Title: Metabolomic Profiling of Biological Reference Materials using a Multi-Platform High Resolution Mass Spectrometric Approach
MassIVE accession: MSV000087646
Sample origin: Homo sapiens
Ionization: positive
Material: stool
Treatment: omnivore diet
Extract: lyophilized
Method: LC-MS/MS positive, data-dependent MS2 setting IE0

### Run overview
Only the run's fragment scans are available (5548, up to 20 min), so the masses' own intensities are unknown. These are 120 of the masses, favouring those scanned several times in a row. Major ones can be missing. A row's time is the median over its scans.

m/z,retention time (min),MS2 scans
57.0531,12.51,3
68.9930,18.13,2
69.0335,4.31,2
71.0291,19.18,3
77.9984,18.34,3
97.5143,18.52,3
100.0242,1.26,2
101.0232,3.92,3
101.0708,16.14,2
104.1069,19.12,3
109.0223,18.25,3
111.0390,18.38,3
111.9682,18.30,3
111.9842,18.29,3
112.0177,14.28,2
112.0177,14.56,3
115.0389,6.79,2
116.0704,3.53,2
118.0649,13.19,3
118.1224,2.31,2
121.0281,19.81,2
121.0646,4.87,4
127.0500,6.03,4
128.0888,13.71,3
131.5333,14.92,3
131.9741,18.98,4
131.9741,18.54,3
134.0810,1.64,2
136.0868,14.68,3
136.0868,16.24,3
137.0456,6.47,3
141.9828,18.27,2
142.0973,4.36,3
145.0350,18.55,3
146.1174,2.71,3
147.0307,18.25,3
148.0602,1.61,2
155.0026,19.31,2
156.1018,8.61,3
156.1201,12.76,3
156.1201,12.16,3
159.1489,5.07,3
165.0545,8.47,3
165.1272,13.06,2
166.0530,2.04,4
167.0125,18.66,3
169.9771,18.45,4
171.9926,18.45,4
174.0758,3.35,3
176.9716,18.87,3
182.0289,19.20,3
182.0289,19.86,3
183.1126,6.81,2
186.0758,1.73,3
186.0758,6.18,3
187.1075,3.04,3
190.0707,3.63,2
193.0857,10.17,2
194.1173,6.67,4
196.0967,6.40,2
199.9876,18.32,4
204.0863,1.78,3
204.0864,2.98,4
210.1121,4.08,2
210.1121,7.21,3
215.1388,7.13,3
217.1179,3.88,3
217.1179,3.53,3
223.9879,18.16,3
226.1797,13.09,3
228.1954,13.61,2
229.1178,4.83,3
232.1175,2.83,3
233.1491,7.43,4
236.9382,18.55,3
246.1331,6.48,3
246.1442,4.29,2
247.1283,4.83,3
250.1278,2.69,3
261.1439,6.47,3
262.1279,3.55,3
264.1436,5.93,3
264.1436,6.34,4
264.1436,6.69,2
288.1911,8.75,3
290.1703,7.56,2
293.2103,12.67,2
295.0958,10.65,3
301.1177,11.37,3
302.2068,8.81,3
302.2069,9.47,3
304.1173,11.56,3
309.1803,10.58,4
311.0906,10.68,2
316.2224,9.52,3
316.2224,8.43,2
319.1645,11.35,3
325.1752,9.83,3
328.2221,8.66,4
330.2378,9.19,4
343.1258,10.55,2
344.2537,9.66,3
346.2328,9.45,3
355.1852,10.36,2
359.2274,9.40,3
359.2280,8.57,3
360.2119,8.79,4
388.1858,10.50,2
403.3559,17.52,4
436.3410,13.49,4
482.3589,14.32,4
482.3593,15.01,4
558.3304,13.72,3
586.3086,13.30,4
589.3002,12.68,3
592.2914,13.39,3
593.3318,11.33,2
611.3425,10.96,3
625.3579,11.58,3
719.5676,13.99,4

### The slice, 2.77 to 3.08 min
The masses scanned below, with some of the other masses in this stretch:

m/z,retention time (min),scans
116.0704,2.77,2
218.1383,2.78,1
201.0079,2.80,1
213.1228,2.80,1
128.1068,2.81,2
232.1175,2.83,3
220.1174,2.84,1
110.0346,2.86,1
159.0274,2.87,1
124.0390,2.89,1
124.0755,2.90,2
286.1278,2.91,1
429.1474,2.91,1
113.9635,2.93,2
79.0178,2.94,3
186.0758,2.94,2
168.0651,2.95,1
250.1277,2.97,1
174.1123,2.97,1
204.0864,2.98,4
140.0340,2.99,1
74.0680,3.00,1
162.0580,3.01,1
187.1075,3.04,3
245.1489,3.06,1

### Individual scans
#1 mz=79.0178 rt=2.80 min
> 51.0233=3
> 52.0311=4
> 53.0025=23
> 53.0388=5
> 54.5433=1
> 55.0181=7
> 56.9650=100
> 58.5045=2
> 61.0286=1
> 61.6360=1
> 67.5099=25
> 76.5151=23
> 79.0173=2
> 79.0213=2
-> The ion is C5H3O+. This ion alone may not settle the call. Some main peaks are unassigned, so the spectrum may be mixed.

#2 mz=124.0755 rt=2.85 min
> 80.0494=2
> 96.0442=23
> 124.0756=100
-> The ion is C7H10NO+. May be an in-source fragment. (p = 0.99).
Annotated peaks: m/z 124.0756 C7H10NO+ precursor; m/z 96.0442 C5H6NO+ (loss of C2H4); m/z 80.0494 C5H6N+ (loss of C2H4O)

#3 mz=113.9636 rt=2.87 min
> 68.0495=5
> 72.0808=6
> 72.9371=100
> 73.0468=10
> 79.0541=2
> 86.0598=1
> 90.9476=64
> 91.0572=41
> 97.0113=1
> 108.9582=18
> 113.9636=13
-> Likely iron adduct ion: FeC2H4NO+. (p = 0.97)

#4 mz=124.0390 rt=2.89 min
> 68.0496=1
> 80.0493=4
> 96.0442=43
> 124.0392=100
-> Likely formula C6H5NO2 ([M+H]+, ion C6H6NO2+). (p = 0.99).
Possible structures for C6H5NO2 [M+H]+ (probability): nicotinic acid, O=C(O)c1cccnc1 0.34; Isonicotinic acid, O=C(O)c1ccncc1 0.07; Picolinic acid, O=C(O)c1ccccn1 0.06; none of these 0.53
Annotated peaks: m/z 124.0392 C6H6NO2+ precursor; m/z 96.0442 C5H6NO+ (loss of CO); m/z 80.0493 C5H6N+ (loss of CO2)

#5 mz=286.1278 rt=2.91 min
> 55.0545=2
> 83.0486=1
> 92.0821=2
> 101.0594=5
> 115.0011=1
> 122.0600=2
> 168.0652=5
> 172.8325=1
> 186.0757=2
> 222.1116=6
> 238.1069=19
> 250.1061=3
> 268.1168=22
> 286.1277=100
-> Best formula C13H19NO6 as [M+H]+; not identified further.
Annotated peaks: m/z 286.1277 C13H20NO6+ precursor; m/z 268.1168 C13H18NO5+ (loss of H2O); m/z 250.1061 C13H16NO4+ (loss of 2 H2O); m/z 238.1069 C12H16NO4+ (loss of CH4O2); m/z 222.1116 C12H16NO3+ (loss of CH2O2 + H2O); m/z 186.0757 C8H12NO4+; m/z 168.0652 C8H10NO3+; m/z 122.0600 C7H8NO+; m/z 101.0594 C5H9O2+; m/z 83.0486 C5H7O+; m/z 55.0545 C4H7+

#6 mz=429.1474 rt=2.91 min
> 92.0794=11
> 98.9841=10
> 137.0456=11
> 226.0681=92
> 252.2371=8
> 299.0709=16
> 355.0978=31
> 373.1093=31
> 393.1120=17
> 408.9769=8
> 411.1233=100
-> Precursor loses C8H13NO5 to 226.0681. By mass alone: 137.0456 C5H5N4O+. No confident formula. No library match.

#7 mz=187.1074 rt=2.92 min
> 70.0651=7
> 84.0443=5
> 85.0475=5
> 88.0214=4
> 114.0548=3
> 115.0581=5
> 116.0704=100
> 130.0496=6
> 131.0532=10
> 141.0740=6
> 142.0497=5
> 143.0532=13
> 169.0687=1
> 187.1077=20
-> Likely Alanyl-proline, CC(N)C(=O)N1CCCC1C(=O)O or a close isomer (C8H14N2O3, [M+H]+). (p = 0.71).
Annotated peaks: m/z 187.1077 C8H15N2O3+ precursor; m/z 142.0497 C6H8NO3+ (loss of C2H7N); m/z 130.0496 C5H8NO3+ (loss of C3H7N); m/z 116.0704 C5H10NO2+ (loss of C3H5NO); m/z 84.0443 C4H6NO+; m/z 70.0651 C4H8N+

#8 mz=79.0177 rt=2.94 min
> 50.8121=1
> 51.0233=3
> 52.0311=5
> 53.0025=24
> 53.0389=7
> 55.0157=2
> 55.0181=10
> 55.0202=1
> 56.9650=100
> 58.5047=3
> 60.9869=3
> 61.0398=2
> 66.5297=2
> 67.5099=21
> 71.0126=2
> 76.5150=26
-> The ion is C5H3O+. This ion alone may not settle the call. Some main peaks are unassigned, so the spectrum may be mixed.

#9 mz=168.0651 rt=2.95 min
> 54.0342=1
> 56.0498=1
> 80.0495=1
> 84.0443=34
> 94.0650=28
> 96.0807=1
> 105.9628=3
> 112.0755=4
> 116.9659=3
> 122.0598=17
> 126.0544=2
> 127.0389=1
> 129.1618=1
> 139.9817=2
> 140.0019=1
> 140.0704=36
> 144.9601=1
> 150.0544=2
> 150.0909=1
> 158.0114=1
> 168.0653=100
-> The ion is C8H10NO3+. (p = 0.99).
Annotated peaks: m/z 168.0653 C8H10NO3+ precursor; m/z 150.0544 C8H8NO2+ (loss of H2O); m/z 140.0704 C7H10NO2+ (loss of CO); m/z 126.0544 C6H8NO2+ (loss of C2H2O); m/z 122.0598 C7H8NO+ (loss of CH2O2); m/z 112.0755 C6H10NO+ (loss of C2O2); m/z 94.0650 C6H8N+ (loss of C2H2O3); m/z 84.0443 C4H6NO+ (loss of C4H4O2)

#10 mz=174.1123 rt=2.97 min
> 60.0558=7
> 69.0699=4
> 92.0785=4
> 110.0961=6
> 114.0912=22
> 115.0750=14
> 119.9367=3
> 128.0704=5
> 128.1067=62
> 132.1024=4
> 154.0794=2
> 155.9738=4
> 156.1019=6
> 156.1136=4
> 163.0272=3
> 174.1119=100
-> Likely formula C8H15NO3 ([M+H]+, ion C8H16NO3+). (p = 0.92).
Annotated peaks: m/z 174.1119 C8H16NO3+ precursor; m/z 156.1019 C8H14NO2+ (loss of H2O); m/z 132.1024 C6H14NO2+ (loss of C2H2O); m/z 128.1067 C7H14NO+ (loss of CH2O2); m/z 128.0704 C6H10NO2+ (loss of C2H6O); m/z 115.0750 C6H11O2+ (loss of C2H5NO); m/z 114.0912 C6H12NO+ (loss of C2H4O2); m/z 110.0961 C7H12N+ (loss of CH2O2 + H2O); m/z 69.0699 C5H9+

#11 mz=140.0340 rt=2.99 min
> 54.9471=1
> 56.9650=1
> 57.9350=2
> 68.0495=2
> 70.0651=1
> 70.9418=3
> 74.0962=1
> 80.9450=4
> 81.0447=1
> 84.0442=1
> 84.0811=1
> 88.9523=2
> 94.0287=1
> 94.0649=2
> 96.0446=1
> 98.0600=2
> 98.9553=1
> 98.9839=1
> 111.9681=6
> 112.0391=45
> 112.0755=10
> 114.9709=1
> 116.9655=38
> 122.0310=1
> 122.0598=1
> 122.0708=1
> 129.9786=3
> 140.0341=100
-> Tentative composition C6H6NO3+.

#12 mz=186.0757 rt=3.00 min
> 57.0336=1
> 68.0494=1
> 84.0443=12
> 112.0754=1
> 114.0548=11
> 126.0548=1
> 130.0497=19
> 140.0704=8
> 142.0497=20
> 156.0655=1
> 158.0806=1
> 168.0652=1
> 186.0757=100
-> The ion is C8H12NO4+. (p = 1.00).
Annotated peaks: m/z 186.0757 C8H12NO4+ precursor; m/z 168.0652 C8H10NO3+ (loss of H2O); m/z 142.0497 C6H8NO3+ (loss of C2H4O); m/z 140.0704 C7H10NO2+ (loss of CH2O2); m/z 130.0497 C5H8NO3+ (loss of C3H4O); m/z 126.0548 C6H8NO2+ (loss of C2H4O2); m/z 114.0548 C5H8NO2+ (loss of C3H4O2); m/z 112.0754 C6H10NO+ (loss of C2H2O3); m/z 84.0443 C4H6NO+; m/z 68.0494 C4H6N+; m/z 57.0336 C3H5O+

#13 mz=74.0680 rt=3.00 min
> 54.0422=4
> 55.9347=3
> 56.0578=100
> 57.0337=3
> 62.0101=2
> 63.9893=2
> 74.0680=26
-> The ion is C4H9O+. The selected precursor is its M+1 isotope peak.

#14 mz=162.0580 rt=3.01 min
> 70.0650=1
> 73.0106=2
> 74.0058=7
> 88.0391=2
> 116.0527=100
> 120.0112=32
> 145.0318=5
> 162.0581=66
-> Tentatively S-allyl-L-cysteine, C=CCSCC(N)C(=O)O (C6H11NO2S, [M+H]+). (p = 0.58).
Possible structures for C6H11NO2S [M+H]+ (probability): S-allyl-L-cysteine, C=CCSCC(N)C(=O)O 0.58; 6-methylthiomorpholine-3-carboxylic acid, CC1CNC(C(=O)O)CS1 0.05; 5-methylthiomorpholine-3-carboxylic acid, CC1CSCC(C(=O)O)N1 0.03; none of these 0.34
Annotated peaks: m/z 162.0581 C6H12NO2S+ precursor; m/z 145.0318 C6H9O2S+ (loss of NH3); m/z 120.0112 C3H6NO2S+ (loss of C3H6); m/z 116.0527 C5H10NS+ (loss of CH2O2); m/z 74.0058 C2H4NS+ (loss of C4H8O2)

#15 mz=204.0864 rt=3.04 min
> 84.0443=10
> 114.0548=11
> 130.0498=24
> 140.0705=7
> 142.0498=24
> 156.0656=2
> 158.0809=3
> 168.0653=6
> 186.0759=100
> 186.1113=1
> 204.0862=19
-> The ion is C8H14NO5+. (p = 1.00). Likely class: Carboxylic acids and derivatives.
Annotated peaks: m/z 204.0862 C8H14NO5+ precursor; m/z 186.0759 C8H12NO4+ (loss of H2O); m/z 168.0653 C8H10NO3+ (loss of 2 H2O); m/z 142.0498 C6H8NO3+ (loss of C2H6O2); m/z 140.0705 C7H10NO2+ (loss of CH2O2 + H2O); m/z 130.0498 C5H8NO3+ (loss of C3H6O2); m/z 114.0548 C5H8NO2+ (loss of C3H6O3); m/z 84.0443 C4H6NO+

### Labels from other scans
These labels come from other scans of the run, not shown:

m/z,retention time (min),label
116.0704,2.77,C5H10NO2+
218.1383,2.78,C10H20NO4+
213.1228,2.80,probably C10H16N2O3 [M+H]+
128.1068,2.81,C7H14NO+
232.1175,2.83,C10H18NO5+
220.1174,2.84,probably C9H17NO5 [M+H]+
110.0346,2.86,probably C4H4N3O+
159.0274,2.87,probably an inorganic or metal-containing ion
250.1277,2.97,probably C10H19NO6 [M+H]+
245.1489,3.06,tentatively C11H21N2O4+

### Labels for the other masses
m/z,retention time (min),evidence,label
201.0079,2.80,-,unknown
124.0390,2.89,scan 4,probably C6H5NO2 [M+H]+
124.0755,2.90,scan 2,C7H10NO+
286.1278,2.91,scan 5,probably C13H19NO6 [M+H]+
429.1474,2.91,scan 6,unknown
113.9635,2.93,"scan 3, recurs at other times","probably an iron adduct ion (perhaps background, or a peak's tail)"
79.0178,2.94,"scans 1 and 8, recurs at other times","probably C5H3O+ (the spectrum may be mixed) (perhaps background, or a peak's tail)"
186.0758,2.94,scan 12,C8H12NO4+
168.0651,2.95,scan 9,C8H10NO3+
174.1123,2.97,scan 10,probably C8H15NO3 [M+H]+
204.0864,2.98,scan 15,C8H14NO5+
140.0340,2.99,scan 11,tentatively C6H6NO3+
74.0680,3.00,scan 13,perhaps an isotope peak of C4H9O+
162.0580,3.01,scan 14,"tentatively S-allyl-L-cysteine, C6H11NO2S [M+H]+"
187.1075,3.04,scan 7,"likely Alanyl-proline or an isomer, C8H14N2O3 [M+H]+"